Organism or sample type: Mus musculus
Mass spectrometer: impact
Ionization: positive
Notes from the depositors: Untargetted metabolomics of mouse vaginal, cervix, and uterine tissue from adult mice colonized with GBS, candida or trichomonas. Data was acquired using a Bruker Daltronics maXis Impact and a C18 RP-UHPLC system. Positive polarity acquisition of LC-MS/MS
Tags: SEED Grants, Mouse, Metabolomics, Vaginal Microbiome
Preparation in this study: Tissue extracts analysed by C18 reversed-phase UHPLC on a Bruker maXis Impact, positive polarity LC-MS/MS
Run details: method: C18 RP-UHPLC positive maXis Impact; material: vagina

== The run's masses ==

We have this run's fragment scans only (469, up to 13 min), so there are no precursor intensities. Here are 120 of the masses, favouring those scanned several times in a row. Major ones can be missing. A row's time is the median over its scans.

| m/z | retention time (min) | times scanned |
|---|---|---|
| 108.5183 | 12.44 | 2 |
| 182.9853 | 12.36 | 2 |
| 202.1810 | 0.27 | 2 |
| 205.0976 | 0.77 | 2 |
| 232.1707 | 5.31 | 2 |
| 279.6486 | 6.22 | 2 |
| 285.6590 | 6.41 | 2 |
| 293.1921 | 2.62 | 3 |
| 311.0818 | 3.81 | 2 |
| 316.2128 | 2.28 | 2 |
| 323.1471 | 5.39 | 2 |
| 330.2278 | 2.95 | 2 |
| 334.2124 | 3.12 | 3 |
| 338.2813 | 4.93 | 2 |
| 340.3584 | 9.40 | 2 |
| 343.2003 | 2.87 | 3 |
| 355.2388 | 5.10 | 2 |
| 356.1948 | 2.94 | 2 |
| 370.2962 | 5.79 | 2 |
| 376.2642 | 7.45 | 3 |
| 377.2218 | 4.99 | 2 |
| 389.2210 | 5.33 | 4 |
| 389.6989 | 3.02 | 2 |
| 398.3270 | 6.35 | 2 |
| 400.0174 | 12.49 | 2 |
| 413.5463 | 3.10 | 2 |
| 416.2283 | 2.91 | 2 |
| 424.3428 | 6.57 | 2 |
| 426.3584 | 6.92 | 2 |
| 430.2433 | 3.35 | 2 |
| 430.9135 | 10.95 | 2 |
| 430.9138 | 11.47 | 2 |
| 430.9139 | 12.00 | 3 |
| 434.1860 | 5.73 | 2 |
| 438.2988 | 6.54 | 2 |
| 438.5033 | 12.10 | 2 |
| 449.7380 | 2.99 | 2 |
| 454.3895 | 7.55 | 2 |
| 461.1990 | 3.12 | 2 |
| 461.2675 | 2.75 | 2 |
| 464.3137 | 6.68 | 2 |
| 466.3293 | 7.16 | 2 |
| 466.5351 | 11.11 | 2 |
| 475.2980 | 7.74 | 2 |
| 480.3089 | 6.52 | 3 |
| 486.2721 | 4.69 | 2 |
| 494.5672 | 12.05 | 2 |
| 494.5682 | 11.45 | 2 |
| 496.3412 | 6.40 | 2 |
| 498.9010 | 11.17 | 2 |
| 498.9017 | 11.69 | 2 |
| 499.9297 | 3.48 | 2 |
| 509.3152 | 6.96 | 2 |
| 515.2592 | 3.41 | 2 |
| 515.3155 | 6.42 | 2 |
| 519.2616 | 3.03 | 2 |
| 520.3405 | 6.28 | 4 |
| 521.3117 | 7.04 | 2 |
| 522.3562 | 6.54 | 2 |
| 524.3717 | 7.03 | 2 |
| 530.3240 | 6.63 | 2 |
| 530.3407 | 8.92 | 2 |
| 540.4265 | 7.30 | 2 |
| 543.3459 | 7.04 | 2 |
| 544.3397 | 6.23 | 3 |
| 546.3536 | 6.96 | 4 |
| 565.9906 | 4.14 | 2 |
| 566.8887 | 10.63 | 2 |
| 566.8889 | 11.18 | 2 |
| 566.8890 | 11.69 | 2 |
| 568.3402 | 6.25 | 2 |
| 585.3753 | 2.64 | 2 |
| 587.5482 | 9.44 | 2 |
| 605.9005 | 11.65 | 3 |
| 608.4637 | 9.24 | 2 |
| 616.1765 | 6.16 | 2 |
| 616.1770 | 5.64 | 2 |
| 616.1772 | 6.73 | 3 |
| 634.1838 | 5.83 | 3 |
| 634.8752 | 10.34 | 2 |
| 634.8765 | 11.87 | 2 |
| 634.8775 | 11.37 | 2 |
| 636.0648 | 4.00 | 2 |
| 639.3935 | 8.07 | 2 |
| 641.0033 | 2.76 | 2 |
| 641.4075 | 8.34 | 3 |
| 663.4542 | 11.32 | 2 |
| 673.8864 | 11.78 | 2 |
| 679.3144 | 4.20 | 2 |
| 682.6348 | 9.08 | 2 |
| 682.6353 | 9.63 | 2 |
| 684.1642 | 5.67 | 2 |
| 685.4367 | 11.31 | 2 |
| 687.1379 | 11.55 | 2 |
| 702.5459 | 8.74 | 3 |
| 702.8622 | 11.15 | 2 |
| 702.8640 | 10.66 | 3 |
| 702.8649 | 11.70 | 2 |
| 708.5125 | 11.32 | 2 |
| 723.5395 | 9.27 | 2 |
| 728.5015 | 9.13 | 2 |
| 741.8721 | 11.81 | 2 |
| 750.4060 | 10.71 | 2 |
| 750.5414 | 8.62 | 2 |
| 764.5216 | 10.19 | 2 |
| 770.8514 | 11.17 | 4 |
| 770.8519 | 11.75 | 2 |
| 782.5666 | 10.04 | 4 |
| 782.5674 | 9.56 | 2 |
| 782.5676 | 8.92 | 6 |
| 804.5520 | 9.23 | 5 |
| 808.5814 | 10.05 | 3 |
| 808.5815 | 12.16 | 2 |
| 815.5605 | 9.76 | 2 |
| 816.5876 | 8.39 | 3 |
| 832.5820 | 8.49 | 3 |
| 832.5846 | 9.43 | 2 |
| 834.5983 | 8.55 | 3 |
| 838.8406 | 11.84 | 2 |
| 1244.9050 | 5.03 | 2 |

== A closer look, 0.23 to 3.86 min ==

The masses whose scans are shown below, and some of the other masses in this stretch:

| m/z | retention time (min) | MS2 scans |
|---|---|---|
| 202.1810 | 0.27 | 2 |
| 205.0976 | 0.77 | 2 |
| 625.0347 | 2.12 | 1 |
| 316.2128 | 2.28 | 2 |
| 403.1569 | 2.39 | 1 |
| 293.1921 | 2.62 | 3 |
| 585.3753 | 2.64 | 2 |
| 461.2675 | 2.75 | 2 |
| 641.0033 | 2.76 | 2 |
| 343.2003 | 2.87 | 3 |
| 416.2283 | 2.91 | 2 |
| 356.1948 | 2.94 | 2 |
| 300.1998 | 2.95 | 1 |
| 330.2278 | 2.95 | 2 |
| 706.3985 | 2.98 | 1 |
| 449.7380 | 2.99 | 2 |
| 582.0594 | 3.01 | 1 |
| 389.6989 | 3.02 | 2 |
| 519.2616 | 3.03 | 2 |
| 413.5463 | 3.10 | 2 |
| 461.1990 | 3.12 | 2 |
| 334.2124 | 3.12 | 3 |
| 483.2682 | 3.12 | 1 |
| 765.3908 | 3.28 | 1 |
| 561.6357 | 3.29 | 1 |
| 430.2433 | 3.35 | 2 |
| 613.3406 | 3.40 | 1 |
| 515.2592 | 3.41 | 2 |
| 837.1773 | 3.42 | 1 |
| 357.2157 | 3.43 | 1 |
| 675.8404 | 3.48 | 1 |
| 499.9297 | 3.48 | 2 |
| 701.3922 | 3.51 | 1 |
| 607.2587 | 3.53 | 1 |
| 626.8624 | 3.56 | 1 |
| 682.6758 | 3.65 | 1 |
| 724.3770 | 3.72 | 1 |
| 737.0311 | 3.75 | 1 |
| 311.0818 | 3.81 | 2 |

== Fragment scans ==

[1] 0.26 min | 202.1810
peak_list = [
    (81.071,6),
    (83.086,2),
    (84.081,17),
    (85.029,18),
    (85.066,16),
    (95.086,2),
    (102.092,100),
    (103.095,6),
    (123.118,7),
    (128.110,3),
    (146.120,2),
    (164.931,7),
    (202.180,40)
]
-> 4-Hydroxy-1-(2-hydroxyethyl)-2,2,6,6-tetramethylpiperidine, C11H23NO2, [M+H]+, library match (level 2). SMILES CC1(C)CC(O)CC(C)(C)N1CCO.
Annotated peaks:
- m/z 81.071 C6H9+
- m/z 83.086 C6H11+
- m/z 84.081 C5H10N+ tetrahydropyridinium (piperidine type)
- m/z 85.066 C5H9O+
- m/z 95.086 C7H11+
- m/z 102.092 C5H12NO+
- m/z 123.118 C9H15+
- m/z 202.180 precursor

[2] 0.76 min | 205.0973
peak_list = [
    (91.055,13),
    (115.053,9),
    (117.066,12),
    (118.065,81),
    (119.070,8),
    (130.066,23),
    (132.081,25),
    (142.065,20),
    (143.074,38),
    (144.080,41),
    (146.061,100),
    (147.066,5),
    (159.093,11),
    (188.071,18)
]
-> Neutral formula C11H12N2O2 ([M+H]+); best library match Tryptophan, SMILES c12ccccc1[nH]cc2CC(N)C(=O)O. Class: Indoles and derivatives.
Annotated peaks:
- m/z 91.055 C7H7+
- m/z 117.066 C4H9N2O2+ loss of C7H4
- m/z 118.065 C8H8N+ (piece *c1c[nH]c2ccccc12)
- m/z 130.066 C9H8N+ indolylmethyl (quinolinium)
- m/z 132.081 C9H10N+ (piece *Cc1c[nH]c2ccccc12)
- m/z 142.065 C10H8N+ loss of CH5NO2
- m/z 143.074 C10H9N+•
- m/z 146.061 C9H8NO+ loss of C2H5NO
- m/z 159.093 C10H11N2+ tryptophan immonium
- m/z 188.071 C11H10NO2+ loss of NH3

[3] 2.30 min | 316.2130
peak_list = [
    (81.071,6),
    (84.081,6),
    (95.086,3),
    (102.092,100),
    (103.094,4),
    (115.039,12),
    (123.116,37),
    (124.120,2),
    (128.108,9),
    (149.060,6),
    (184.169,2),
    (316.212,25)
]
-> Ion C16H30NO5+, likely [M+H]+ of C16H29NO5; structure open. Likely class: Fatty Acyls.
Chance of each structure for C16H29NO5 [M+H]+:
- COC(=O)CCC(=O)OCCN1C(C)(C)CC(O)CC1(C)C: 0.11
- CC1(C)CC(OC(=O)CCCC(=O)O)CC(C)(C)N1CCO (in silico): 0.03
- COC(=O)CCC(=O)OC1CC(C)(C)N(CCO)C(C)(C)C1 (in silico): 0.03
- other: 0.83
Annotated peaks:
- m/z 81.071 C6H9+
- m/z 84.081 C5H10N+
- m/z 102.092 C5H12NO+
- m/z 115.039 C5H7O3+
- m/z 123.116 C9H15+
- m/z 128.108 C7H14NO+
- m/z 149.060 C9H9O2+
- m/z 316.212 precursor

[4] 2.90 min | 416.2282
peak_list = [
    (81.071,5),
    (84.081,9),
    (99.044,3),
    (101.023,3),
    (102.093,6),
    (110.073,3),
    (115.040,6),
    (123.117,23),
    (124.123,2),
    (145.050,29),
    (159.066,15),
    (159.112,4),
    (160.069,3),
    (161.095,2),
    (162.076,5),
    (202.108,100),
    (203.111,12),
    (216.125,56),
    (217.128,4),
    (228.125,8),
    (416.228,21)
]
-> Ion C20H34NO8+, likely [M+H]+ of C20H33NO8; structure open.
Chance of each structure for C20H33NO8 [M+H]+:
- COC(=O)CCC(=O)OC1CC(C)(C)N(CCOC(=O)CCC(=O)O)C(C)(C)C1 (in silico): 0.21
- other: 0.79
Annotated peaks:
- m/z 81.071 C6H9+
- m/z 84.081 C5H10N+
- m/z 123.117 C9H15+
- m/z 145.050 C6H9O4+
- m/z 159.066 C7H11O4+
- m/z 162.076 C6H12NO4+
- m/z 202.108 C9H16NO4+
- m/z 216.125 C10H18NO4+
- m/z 228.125 C11H18NO4+
- m/z 416.228 precursor

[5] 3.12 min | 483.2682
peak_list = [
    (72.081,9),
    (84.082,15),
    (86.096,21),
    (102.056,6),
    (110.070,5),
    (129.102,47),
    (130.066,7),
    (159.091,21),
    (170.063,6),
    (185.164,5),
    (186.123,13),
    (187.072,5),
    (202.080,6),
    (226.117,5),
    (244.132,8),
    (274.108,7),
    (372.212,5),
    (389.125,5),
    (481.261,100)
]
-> Low-mass fragments fit 86.096 C5H12N+, 72.081 C4H10N+.

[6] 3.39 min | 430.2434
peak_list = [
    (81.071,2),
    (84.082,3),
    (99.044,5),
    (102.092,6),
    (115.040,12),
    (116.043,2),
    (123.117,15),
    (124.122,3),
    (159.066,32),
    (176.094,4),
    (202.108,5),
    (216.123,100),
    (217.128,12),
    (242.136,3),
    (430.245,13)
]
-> Likely COC(=O)CCC(=O)OCCN1C(C)(C)CC(OC(=O)CCC(=O)OC)CC1(C)C (C21H35NO8, [M+H]+). Likely class: Carboxylic acids and derivatives.
Chance of each structure for C21H35NO8 [M+H]+:
- COC(=O)CCC(=O)OCCN1C(C)(C)CC(OC(=O)CCC(=O)OC)CC1(C)C: 0.78
- other: 0.22
Annotated peaks:
- m/z 99.044 C5H7O2+
- m/z 102.092 C5H12NO+
- m/z 115.040 C5H7O3+ (piece *C(=O)CCC(=O)OC)
- m/z 123.117 C9H15+
- m/z 159.066 C7H11O4+ (piece *CCOC(=O)CCC(=O)OC)
- m/z 202.108 C9H16NO4+
- m/z 216.123 C10H18NO4+
- m/z 430.245 precursor

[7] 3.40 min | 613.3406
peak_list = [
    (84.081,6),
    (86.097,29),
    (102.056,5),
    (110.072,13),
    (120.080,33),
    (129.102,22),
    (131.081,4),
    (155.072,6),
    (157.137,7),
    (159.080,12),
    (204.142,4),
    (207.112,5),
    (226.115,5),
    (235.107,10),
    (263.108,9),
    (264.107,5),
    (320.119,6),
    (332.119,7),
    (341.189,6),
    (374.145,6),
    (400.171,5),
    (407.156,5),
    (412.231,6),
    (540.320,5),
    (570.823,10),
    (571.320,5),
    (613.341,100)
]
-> Low-mass fragments fit 120.080 C8H10N+, 86.097 C5H12N+, 84.081 C5H10N+.

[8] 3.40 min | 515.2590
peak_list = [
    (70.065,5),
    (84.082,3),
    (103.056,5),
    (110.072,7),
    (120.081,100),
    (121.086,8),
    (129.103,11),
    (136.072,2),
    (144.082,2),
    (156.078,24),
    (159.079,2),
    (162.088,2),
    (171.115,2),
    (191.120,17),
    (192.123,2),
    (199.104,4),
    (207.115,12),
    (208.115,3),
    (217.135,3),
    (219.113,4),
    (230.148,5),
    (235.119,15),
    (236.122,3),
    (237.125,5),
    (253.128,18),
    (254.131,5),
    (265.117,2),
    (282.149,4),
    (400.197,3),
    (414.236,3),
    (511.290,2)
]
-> Low-mass fragments fit 129.103 C6H13N2O+, 120.081 C8H10N+, 110.072 C5H8N3+.

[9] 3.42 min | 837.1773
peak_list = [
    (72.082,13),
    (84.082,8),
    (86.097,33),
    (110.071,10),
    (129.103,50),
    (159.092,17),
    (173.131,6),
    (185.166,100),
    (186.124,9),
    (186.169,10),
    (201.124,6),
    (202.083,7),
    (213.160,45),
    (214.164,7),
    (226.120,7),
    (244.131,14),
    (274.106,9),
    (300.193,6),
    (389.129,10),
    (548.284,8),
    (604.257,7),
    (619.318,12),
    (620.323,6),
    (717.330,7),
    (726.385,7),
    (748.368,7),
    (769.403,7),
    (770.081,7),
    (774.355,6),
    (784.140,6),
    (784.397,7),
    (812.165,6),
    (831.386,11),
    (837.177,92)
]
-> Low-mass fragments fit 159.092 C10H11N2+, 129.103 C6H13N2O+, 86.097 C5H12N+.

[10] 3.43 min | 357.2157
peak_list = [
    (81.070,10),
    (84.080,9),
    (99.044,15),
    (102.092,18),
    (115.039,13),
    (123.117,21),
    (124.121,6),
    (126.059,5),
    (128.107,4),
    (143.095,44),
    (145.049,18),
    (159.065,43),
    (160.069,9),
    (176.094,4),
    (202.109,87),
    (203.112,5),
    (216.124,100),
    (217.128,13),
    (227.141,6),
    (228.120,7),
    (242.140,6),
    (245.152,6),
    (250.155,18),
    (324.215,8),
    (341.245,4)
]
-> Probably not a sample metabolite as such: magnesium adduct ion, MgC17H34N2O2Cl+.

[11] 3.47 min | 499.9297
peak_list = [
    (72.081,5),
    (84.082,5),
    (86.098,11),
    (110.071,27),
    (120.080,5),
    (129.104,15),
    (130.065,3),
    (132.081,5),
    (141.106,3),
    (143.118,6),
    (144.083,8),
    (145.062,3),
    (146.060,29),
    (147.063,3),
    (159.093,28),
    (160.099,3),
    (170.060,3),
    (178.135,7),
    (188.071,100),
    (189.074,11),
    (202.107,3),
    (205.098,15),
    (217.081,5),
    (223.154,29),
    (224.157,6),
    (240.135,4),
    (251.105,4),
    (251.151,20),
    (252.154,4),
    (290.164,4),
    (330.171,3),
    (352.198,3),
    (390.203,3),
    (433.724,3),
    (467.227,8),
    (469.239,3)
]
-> Low-mass fragments fit 143.118 C7H15N2O+, 110.071 C5H8N3+.

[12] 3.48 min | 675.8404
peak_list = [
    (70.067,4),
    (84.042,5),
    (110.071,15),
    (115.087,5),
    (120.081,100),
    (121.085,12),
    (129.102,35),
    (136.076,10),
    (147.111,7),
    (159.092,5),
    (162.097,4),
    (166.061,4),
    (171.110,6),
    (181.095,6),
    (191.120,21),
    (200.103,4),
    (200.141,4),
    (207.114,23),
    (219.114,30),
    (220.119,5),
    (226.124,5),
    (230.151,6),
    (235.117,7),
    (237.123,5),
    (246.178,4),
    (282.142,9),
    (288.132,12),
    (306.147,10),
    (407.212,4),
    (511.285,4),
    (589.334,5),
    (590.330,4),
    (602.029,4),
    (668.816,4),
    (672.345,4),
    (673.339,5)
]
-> Low-mass fragments fit 136.076 C8H10NO+, 120.081 C8H10N+, 115.087 C5H11N2O+, 110.071 C5H8N3+.

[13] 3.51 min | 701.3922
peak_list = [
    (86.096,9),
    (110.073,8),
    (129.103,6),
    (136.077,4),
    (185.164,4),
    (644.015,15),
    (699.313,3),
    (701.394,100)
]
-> Low-mass fragments fit 129.103 C6H13N2O+, 86.096 C5H12N+.

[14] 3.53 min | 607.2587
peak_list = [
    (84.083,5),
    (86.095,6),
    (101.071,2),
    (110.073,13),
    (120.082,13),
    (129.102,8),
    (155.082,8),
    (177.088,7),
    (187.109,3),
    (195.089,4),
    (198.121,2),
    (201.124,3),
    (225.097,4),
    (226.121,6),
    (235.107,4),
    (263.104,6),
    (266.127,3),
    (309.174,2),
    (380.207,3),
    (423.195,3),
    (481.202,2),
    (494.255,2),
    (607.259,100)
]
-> Ion formula probably C30H38F3N4O4S+. This scan alone may not settle the call.
Chance of each structure for C30H37F3N4O4S [M+H]+:
- C=CS(=O)(=O)NCC1CCN(C(=O)c2ccc(C(CC3CCCNC3)C(=O)NCc3ccc(C(F)(F)F)cc3)cc2)C1: 0.10
- other: 0.90
Annotated peaks:
- m/z 101.071 C4H9N2O+
- m/z 129.102 C6H13N2O+
- m/z 155.082 C7H11N2O2+
- m/z 177.088 C6H13N2O4+
- m/z 187.109 C8H15N2O3+
- m/z 198.121 C7H15F3N3+
- m/z 201.124 C9H17N2O3+
- m/z 235.107 C10H14F3N2O+
- m/z 607.259 precursor

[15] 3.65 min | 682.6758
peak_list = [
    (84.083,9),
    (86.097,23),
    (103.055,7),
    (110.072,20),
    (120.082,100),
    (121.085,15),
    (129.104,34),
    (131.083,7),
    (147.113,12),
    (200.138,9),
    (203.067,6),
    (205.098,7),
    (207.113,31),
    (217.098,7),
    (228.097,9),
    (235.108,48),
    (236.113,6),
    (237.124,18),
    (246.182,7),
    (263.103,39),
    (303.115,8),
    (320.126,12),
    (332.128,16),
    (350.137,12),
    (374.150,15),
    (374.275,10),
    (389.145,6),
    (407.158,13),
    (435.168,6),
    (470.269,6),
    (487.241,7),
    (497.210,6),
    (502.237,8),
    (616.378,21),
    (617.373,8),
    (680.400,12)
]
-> Low-mass fragments fit 147.113 C6H15N2O2+, 120.082 C8H10N+, 103.055 C8H7+, 86.097 C5H12N+.

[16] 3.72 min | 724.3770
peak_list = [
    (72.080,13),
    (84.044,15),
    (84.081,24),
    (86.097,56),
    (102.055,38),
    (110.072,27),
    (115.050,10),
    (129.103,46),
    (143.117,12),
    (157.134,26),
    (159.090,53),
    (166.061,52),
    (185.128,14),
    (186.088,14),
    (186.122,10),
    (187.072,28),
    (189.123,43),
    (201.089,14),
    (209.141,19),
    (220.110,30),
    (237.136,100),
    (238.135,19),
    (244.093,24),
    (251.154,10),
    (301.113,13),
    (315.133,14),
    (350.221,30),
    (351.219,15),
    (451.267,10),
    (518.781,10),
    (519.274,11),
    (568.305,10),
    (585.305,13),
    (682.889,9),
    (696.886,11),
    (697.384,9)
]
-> Low-mass fragments fit 166.061 C7H8N3O2+, 157.134 C8H17N2O+, 129.103 C6H13N2O+, 115.050 C4H7N2O2+, 110.072 C5H8N3+, 102.055 C4H8NO2+, 86.097 C5H12N+, 84.081 C5H10N+, 84.044 C4H6NO+.

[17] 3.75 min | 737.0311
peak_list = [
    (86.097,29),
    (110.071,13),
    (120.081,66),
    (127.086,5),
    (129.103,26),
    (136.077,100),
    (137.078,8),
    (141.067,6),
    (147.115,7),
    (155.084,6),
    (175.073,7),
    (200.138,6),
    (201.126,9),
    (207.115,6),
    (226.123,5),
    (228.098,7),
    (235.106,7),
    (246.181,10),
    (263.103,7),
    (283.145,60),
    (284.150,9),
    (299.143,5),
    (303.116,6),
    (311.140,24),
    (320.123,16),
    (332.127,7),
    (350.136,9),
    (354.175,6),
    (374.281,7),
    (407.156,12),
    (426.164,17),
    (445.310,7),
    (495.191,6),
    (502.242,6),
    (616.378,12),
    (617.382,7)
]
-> Low-mass fragments fit 136.077 C8H10NO+, 129.103 C6H13N2O+, 120.081 C8H10N+, 110.071 C5H8N3+, 86.097 C5H12N+.

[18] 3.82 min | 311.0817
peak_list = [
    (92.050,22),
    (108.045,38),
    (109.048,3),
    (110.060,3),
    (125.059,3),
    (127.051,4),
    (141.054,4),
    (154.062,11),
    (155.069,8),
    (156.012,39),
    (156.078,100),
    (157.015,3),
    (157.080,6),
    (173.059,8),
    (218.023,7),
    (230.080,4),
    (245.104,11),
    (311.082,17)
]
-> Likely Sulfadimethoxine, COc1cc(NS(=O)(=O)c2ccc(N)cc2)nc(OC)n1 (C12H14N4O4S, [M+H]+). Likely class: Benzene and substituted derivatives.
Chance of each structure for C12H14N4O4S [M+H]+:
- Sulfadimethoxine, COc1cc(NS(=O)(=O)c2ccc(N)cc2)nc(OC)n1: 0.79
- sulphamoprine, COc1cc(OC)nc(NS(=O)(=O)c2ccc(N)cc2)n1: 0.09
- Sulfadoxine, COc1ncnc(NS(=O)(=O)c2ccc(N)cc2)c1OC: 0.05
- other: 0.07
Annotated peaks:
- m/z 92.050 C6H6N+ (piece *c1ccc(N)cc1)
- m/z 108.045 C6H6NO+
- m/z 154.062 C6H8N3O2+ (piece *Nc1cc(OC)nc(OC)n1)
- m/z 156.012 C6H6NO2S+ (piece *S(=O)(=O)c1ccc(N)cc1)
- m/z 156.078 C6H10N3O2+ (piece *Nc1cc(OC)nc(OC)n1)
- m/z 218.023 C6H8N3O4S+ (piece *S(=O)(=O)Nc1cc(OC)nc(OC)n1)
- m/z 245.104 C12H13N4O2+ loss of H2O2S
- m/z 311.082 precursor

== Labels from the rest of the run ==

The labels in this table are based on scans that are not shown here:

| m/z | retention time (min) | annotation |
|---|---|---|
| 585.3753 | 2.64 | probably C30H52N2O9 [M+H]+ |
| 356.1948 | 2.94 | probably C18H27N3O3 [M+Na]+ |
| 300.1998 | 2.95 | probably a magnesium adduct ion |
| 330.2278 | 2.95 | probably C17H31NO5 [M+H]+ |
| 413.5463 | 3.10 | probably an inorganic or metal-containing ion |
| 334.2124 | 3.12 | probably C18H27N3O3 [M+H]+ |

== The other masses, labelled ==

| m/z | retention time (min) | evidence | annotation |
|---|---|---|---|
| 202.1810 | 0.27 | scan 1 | putatively 4-Hydroxy-1-(2-hydroxyethyl)-2,2,6,6-tetramethylpiperidine, C11H23NO2 [M+H]+, usually a lab contaminant |
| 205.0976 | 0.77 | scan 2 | putatively Tryptophan, C11H12N2O2 [M+H]+ |
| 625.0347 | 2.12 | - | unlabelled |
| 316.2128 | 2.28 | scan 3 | probably C16H29NO5 [M+H]+ |
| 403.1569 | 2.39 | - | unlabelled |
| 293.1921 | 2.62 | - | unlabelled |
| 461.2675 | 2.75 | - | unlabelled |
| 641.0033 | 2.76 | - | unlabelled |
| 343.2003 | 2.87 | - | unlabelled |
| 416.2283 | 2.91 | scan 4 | probably C20H33NO8 [M+H]+ |
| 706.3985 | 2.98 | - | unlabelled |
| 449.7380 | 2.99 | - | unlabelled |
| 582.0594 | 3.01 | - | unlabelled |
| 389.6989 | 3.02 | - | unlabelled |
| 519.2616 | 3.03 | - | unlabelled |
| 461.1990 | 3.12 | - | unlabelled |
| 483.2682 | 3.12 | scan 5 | unlabelled |
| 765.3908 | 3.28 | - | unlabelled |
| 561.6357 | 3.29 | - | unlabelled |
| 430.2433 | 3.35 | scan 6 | likely COC(=O)CCC(=O)OCCN1C(C)(C)CC(OC(=O)CCC(=O)OC)CC1(C)C, C21H35NO8 [M+H]+, usually a lab contaminant |
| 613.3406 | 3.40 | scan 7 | unlabelled |
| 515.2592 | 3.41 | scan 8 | unlabelled |
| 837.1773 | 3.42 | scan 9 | unlabelled |
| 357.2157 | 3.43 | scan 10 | probably a magnesium adduct ion |
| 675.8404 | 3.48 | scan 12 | unlabelled |
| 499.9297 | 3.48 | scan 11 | unlabelled |
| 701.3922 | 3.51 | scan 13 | unlabelled |
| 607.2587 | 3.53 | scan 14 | tentatively C30H38F3N4O4S+ |
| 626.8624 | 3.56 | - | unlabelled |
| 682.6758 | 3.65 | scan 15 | unlabelled |
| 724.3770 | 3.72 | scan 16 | unlabelled |
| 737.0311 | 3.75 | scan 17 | unlabelled |
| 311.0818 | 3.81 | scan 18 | likely Sulfadimethoxine, C12H14N4O4S [M+H]+, often an added standard |